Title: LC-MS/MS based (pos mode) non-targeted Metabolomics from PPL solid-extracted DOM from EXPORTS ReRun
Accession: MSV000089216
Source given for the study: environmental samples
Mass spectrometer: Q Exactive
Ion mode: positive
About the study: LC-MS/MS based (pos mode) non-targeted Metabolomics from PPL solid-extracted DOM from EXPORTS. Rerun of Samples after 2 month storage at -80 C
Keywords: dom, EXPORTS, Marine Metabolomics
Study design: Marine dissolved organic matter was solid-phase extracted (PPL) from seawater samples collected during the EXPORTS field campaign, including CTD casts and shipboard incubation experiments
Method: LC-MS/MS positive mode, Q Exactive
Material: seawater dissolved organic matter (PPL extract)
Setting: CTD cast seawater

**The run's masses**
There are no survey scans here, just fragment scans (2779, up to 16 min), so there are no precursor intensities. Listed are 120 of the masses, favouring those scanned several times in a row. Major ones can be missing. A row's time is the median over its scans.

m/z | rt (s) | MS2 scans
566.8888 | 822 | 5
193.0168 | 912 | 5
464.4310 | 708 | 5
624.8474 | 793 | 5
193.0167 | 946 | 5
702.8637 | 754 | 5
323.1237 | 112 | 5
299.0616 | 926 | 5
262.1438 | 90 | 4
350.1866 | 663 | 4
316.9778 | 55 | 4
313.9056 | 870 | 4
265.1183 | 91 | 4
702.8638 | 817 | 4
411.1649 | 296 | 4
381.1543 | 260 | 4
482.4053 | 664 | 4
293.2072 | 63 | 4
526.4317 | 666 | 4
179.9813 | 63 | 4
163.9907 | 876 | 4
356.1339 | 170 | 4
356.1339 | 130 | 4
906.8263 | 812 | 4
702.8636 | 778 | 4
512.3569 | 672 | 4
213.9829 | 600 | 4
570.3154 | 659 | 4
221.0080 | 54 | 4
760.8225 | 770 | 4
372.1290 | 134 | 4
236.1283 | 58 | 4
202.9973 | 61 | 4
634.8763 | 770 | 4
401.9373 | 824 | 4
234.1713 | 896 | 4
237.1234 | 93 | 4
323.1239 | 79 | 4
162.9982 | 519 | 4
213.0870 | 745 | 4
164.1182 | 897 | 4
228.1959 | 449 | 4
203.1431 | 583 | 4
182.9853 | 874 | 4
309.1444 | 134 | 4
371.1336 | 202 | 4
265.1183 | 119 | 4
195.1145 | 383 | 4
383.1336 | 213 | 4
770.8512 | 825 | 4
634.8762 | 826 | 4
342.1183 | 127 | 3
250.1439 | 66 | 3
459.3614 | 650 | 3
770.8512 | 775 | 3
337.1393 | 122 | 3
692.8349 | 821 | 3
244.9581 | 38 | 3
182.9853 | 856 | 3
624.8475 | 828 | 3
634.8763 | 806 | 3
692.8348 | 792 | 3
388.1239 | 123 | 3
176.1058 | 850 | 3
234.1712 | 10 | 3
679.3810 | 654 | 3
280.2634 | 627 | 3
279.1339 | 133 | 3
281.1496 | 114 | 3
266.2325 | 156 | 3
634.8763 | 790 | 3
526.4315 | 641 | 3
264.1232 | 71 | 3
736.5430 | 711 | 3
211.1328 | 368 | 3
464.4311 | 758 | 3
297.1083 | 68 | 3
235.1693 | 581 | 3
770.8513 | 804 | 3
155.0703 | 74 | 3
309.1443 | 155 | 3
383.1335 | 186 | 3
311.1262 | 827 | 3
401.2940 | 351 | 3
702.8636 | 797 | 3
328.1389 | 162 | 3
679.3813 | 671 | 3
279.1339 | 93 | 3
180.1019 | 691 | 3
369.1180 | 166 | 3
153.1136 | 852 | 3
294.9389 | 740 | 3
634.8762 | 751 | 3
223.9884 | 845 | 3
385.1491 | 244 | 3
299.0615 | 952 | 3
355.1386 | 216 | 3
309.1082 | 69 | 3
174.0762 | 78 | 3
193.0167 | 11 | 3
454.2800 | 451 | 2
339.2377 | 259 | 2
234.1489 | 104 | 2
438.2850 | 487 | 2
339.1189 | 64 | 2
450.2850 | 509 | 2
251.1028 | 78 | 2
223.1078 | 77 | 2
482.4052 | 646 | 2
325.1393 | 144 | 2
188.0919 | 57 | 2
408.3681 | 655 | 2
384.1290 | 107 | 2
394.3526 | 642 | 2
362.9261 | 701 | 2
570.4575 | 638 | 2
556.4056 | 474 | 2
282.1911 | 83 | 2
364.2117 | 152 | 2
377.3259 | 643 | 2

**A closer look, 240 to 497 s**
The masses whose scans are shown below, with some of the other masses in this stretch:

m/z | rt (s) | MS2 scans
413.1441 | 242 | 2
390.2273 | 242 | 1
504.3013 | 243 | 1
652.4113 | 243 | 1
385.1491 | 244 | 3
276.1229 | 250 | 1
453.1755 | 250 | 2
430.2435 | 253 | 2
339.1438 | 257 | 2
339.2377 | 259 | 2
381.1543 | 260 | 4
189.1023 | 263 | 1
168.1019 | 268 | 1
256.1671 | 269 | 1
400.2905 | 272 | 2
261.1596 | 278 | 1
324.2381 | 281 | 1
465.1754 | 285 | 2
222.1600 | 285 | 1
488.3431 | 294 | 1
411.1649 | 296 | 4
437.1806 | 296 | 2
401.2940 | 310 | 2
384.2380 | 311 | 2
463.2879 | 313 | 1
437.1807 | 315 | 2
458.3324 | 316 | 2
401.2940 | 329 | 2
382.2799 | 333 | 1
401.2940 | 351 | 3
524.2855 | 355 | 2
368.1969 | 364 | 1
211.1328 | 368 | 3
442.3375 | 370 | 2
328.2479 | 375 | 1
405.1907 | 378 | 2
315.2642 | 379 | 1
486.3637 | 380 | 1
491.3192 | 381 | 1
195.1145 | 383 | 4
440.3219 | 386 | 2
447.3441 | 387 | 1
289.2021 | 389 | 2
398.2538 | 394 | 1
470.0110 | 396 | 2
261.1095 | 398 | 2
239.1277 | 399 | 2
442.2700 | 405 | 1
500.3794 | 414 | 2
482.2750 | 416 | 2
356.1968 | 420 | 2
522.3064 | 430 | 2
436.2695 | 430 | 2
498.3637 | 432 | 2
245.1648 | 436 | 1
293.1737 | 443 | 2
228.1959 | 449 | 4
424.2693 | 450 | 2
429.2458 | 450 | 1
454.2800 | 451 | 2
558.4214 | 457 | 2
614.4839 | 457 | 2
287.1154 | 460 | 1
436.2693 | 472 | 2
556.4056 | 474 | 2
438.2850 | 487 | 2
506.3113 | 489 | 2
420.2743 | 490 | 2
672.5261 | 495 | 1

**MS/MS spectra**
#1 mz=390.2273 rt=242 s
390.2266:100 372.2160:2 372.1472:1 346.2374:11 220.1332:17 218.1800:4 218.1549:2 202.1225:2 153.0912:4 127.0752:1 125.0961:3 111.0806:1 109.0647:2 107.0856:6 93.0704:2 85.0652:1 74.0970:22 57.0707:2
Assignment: The ion is C22H32NO5+. (p = 0.98).
Assigned peaks:
  57.0707: C4H9+
  74.0970: C4H12N+
  85.0652: C5H9O+
  93.0704: C7H9+
  107.0856: C8H11+
  109.0647: C7H9O+
  111.0806: C7H11O+
  125.0961: C8H13O+
  127.0752: C7H11O2+
  153.0912: C9H13O2+
  202.1225: C13H16NO+
  218.1549: C14H20NO+
  220.1332: C13H18NO2+
  346.2374: C21H32NO3+
  390.2266: precursor

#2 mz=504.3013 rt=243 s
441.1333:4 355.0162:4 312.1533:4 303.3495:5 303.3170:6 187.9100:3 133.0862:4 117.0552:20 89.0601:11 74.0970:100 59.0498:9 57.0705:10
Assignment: The ion is C21H46NO12+. (p = 0.98).
Assigned peaks:
  57.0705: C4H9+
  59.0498: C3H7O+
  89.0601: C4H9O2+
  117.0552: C5H9O3+

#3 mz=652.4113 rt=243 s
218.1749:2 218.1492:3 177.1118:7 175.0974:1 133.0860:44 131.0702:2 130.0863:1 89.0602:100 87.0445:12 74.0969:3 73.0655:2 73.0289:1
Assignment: [M+NH4]+ of C28H58O15. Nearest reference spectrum HO-PEG14-OH, C(COCCOCCOCCOCCOCCOCCOCCOCCOCCOCCOCCO)OCCOCCO; the fit is partial, so an isomer is as likely.
Assigned peaks:
  73.0655: C4H9O+
  87.0445: C4H7O2+
  89.0602: C4H9O2+
  131.0702: C6H11O3+
  133.0860: C6H13O3+
  175.0974: C8H15O4+
  177.1118: C8H17O4+

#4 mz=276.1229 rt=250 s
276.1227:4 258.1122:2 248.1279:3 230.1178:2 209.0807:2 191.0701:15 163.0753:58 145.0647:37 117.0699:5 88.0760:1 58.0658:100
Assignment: The ion is C15H18NO4+. (p = 1.00). Likely class: Carboxylic acids and derivatives.
Assigned peaks:
  58.0658: C3H8N+
  117.0699: C9H9+
  145.0647: C10H9O+
  163.0753: C10H11O2+
  191.0701: C11H11O3+
  276.1227: precursor

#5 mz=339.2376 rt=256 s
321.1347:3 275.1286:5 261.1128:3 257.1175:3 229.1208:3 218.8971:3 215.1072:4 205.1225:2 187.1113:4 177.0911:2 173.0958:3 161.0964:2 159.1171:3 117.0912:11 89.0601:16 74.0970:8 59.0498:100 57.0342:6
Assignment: Ion C16H35O7+, likely [M+H]+ of C16H34O7; structure open. (p = 0.93). Likely class: Organooxygen compounds.
Assigned peaks:
  57.0342: C3H5O+
  59.0498: C3H7O+
  89.0601: C4H9O2+
  117.0912: C6H13O2+

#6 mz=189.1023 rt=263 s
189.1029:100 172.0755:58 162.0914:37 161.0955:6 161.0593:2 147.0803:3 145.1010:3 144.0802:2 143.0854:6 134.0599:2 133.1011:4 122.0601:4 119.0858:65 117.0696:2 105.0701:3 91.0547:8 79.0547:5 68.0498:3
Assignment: The ion is C11H13N2O+. (p = 0.95).
Assigned peaks:
  68.0498: C4H6N+
  79.0547: C6H7+
  91.0547: C7H7+
  105.0701: C8H9+
  119.0858: C9H11+
  122.0601: C7H8NO+
  133.1011: C10H13+
  147.0803: C10H11O+
  162.0914: C10H12NO+
  172.0755: C11H10NO+
  189.1029: precursor

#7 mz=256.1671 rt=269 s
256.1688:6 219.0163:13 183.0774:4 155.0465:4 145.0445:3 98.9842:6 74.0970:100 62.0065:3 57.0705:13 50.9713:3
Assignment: Tentative composition C17H22NO+. (p = 0.67).
Assigned peaks:
  57.0705: C4H9+
  74.0970: C4H12N+
  256.1688: precursor

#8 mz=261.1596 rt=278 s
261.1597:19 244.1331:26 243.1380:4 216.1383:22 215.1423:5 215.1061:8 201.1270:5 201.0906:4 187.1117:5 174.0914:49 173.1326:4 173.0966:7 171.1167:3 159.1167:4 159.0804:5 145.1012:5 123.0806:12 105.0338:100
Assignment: The ion is C15H21N2O2+. (p = 0.99).
Assigned peaks:
  105.0338: C7H5O+
  123.0806: C8H11O+
  145.1012: C11H13+
  159.0804: C11H11O+
  173.0966: C12H13O+
  174.0914: C11H12NO+
  187.1117: C13H15O+
  201.0906: C13H13O2+
  201.1270: C14H17O+
  216.1383: C14H18NO+
  244.1331: C15H18NO2+
  261.1597: precursor

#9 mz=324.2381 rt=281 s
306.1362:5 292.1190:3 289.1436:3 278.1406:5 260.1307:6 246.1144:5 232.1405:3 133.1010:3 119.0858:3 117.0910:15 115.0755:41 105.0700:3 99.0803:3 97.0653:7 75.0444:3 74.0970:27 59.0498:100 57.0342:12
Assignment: The ion is C15H34NO6+. (p = 1.00).
Assigned peaks:
  57.0342: C3H5O+
  59.0498: C3H7O+
  97.0653: C6H9O+
  115.0755: C6H11O2+
  117.0910: C6H13O2+

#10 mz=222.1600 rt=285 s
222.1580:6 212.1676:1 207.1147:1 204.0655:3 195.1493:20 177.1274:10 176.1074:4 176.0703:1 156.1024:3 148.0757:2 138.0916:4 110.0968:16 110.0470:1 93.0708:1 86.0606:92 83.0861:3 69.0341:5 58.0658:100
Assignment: The ion is C12H20N3O+. (p = 0.96).
Assigned peaks:
  58.0658: C3H8N+
  69.0341: C4H5O+
  86.0606: C4H8NO+
  110.0968: C7H12N+
  138.0916: C8H12NO+
  195.1493: C11H19N2O+
  222.1580: precursor

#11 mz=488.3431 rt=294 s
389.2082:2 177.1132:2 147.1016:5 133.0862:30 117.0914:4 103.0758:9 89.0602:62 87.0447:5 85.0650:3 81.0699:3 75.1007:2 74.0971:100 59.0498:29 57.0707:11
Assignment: The ion is C22H50NO10+. (p = 0.96). Likely class: Organooxygen compounds.
Assigned peaks:
  57.0707: C4H9+
  59.0498: C3H7O+
  87.0447: C4H7O2+
  89.0602: C4H9O2+
  103.0758: C5H11O2+
  133.0862: C6H13O3+
  147.1016: C7H15O3+

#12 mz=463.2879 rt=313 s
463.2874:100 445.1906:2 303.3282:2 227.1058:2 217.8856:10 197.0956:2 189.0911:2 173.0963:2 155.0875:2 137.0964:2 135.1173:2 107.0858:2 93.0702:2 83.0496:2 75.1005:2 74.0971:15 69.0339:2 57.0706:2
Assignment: Fragments with one fitting formula: 137.0964 C9H13O+, 135.1173 C10H15+, 107.0858 C8H11+, 93.0702 C7H9+, 83.0496 C5H7O+, 74.0971 C4H12N+, 69.0339 C4H5O+.

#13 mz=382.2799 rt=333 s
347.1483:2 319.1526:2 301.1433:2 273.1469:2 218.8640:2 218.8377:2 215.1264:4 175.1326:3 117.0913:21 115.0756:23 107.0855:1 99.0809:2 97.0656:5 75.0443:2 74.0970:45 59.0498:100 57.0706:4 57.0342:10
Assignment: The ion is C18H40NO7+. (p = 0.97). Likely class: Organooxygen compounds.
Assigned peaks:
  57.0342: C3H5O+
  59.0498: C3H7O+
  97.0656: C6H9O+
  115.0756: C6H11O2+
  117.0913: C6H13O2+

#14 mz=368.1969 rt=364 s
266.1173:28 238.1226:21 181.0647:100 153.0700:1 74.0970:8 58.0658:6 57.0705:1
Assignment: Tentative composition C21H26N3O3+. (p = 0.80).
Assigned peaks:
  58.0658: C3H8N+
  74.0970: C4H12N+
  181.0647: C13H9O+
  238.1226: C16H16NO+
  266.1173: C17H16NO2+

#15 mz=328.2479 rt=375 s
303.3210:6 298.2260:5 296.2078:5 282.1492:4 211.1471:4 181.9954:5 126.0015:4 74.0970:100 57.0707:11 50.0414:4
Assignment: Ion C18H34NO4+, likely [M+H]+ of C18H33NO4; structure open. This scan alone may not settle the call. (p = 0.72).
Assigned peaks:
  57.0707: C4H9+
  74.0970: C4H12N+

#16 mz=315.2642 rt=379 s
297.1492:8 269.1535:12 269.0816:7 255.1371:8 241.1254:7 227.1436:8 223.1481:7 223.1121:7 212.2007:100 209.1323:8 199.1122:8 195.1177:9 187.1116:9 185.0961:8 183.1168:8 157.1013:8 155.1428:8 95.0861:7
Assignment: Ion C17H35N2O3+, likely [M+H]+ of C17H34N2O3; structure open. (p = 0.90). Likely class: Carboxylic acids and derivatives.
Assigned peaks:
  95.0861: C7H11+
  155.1428: C10H19O+
  157.1013: C12H13+
  212.2007: C13H26NO+
Structure candidates, most likely first:
  2-[3-(decanoylamino)propyl-dimethylazaniumyl]acetate, CCCCCCCCCC(=O)NCCC[N+](C)(C)CC(=O)[O-] as [M+H]+: 0.20
  carboxymethyl-[3-(decanoylamino)propyl]-dimethylazanium, CCCCCCCCCC(=O)NCCC[N+](C)(C)CC(=O)O as [M]+: 0.11
  other: 0.69

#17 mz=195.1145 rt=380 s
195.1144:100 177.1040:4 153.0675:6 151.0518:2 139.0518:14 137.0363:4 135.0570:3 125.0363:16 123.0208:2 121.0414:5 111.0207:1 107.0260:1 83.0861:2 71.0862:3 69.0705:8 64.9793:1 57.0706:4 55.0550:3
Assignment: Ion C8H20O3P+, likely [M+H]+ of C8H19O3P; structure open. (p = 0.97). Likely class: Organic phosphonic acids and derivatives.
Assigned peaks:
  55.0550: C4H7+
  57.0706: C4H9+
  69.0705: C5H9+
  71.0862: C5H11+
  83.0861: C6H11+
  111.0207: C2H8O3P+
  123.0208: C3H8O3P+
  125.0363: C3H10O3P+
  137.0363: C4H10O3P+
  139.0518: C4H12O3P+
  151.0518: C5H12O3P+
  153.0675: C5H14O3P+
  195.1144: precursor
Structure candidates for C8H19O3P [M+H]+, most likely first:
  Octylphosphonic acid, CCCCCCCCP(=O)(O)O: 0.27
  other: 0.73

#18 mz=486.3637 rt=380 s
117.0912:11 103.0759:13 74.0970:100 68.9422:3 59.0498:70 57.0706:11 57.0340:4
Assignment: Tentative composition C23H52NO9+. (p = 0.77). Likely class: Organooxygen compounds.
Assigned peaks:
  57.0706: C4H9+
  59.0498: C3H7O+
  103.0759: C5H11O2+
  117.0912: C6H13O2+

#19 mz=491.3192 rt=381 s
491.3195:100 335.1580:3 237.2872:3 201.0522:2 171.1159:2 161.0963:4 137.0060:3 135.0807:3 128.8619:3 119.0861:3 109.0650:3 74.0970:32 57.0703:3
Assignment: Tentative composition C23H48NaO9+. Another ion of the same compound would help confirm this.

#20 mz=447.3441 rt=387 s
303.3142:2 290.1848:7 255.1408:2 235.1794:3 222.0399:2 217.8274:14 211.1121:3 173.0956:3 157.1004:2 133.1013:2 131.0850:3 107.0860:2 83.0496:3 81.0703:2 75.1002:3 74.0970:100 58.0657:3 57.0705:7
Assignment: Fragments with one fitting formula: 74.0970 C4H12N+.

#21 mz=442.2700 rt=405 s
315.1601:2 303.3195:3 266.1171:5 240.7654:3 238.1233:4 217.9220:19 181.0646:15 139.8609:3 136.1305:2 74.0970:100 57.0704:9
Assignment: Formula candidates: C25H36N3O4+, score 0.67. If right, neutral C25H35N3O4, [M+H]+. Under C25H36N3O4+: fragment formulas: 266.1171 C17H16NO2+, 238.1233 C16H16NO+, 181.0646 C13H9O+, 74.0970 C4H12N+, 57.0704 C4H9+.

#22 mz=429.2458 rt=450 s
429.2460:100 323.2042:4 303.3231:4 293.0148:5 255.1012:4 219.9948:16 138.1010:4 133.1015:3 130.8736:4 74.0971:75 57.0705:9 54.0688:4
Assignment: Fragments with one fitting formula: 74.0971 C4H12N+, 57.0705 C4H9+.

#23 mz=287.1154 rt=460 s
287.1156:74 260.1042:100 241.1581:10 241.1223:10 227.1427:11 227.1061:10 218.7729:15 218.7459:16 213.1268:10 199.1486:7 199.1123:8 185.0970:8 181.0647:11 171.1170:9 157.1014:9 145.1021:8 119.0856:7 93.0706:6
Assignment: Ion C17H16N2NaO+, likely [M+Na]+ of C17H16N2O; structure open. Another ion of the same compound would help confirm this. (p = 0.80).
Assigned peaks:
  93.0706: C7H9+
  119.0856: C9H11+
  145.1021: C11H13+
  157.1014: C12H13+
  171.1170: C13H15+
  181.0647: C13H9O+
  185.0970: C13H13O+
  199.1123: C14H15O+
  260.1042: C16H15NNaO+
  287.1156: precursor

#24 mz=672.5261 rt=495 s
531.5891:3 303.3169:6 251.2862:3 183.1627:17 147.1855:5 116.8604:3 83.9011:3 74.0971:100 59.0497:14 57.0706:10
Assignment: Fragments with one fitting formula: 74.0971 C4H12N+, 59.0497 C3H7O+.

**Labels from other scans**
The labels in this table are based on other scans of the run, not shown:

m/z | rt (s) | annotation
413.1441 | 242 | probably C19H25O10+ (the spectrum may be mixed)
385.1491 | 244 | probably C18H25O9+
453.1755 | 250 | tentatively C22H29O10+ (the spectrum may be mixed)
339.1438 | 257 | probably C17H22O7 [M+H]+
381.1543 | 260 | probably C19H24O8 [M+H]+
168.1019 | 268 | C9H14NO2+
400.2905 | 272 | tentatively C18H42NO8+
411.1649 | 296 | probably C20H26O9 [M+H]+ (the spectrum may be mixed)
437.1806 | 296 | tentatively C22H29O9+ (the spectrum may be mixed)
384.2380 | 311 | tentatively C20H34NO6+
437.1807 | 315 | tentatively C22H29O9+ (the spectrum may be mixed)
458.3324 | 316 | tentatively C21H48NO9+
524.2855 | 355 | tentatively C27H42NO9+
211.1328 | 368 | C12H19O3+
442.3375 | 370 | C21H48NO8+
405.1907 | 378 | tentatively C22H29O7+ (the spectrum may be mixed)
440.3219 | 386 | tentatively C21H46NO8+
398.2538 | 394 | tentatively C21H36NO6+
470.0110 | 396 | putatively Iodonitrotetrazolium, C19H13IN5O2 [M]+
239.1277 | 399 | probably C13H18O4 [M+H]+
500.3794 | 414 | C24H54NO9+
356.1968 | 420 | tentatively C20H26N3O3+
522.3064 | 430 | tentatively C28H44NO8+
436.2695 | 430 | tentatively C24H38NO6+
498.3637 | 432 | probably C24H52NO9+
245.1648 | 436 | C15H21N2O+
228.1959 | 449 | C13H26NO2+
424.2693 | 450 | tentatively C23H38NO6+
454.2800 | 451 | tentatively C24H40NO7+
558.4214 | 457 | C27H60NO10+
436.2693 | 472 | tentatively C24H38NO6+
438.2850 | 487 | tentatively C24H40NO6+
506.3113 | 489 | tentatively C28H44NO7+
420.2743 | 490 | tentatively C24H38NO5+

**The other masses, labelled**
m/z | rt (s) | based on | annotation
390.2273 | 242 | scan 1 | C22H32NO5+
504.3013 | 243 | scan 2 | C21H46NO12+
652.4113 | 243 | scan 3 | tentatively HO-PEG14-OH or an isomer, C28H58O15 [M+NH4]+, usually a lab contaminant
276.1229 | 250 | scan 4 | C15H18NO4+
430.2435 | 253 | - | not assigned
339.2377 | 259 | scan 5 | probably C16H34O7 [M+H]+
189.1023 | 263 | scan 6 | C11H13N2O+
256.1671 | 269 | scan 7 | tentatively C17H22NO+
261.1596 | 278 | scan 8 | C15H21N2O2+
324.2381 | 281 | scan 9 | C15H34NO6+
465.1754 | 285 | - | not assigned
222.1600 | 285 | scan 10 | C12H20N3O+
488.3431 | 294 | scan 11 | C22H50NO10+
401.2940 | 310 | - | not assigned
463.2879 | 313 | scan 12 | not assigned
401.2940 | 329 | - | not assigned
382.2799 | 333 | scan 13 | C18H40NO7+
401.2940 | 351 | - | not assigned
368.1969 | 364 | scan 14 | tentatively C21H26N3O3+
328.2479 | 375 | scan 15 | probably C18H33NO4 [M+H]+
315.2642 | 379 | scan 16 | probably C17H34N2O3 [M+H]+
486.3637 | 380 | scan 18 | tentatively C23H52NO9+
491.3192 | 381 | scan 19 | tentatively C23H48NaO9+
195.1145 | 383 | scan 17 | probably C8H19O3P [M+H]+
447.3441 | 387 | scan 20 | not assigned
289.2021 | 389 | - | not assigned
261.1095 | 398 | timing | probably [M+Na]+ of the molecule that gives 239.1277 (C13H18O4)
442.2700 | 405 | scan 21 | not assigned
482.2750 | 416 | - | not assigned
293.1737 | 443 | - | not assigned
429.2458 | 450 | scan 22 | not assigned
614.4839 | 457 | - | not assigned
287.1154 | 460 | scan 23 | probably C17H16N2O [M+Na]+
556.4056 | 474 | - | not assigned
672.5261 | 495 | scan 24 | not assigned

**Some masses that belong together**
- At 399 s, 2 masses probably come from one molecule, C13H18O4: 239.1277 [M+H]+ and 261.1095 [M+Na]+.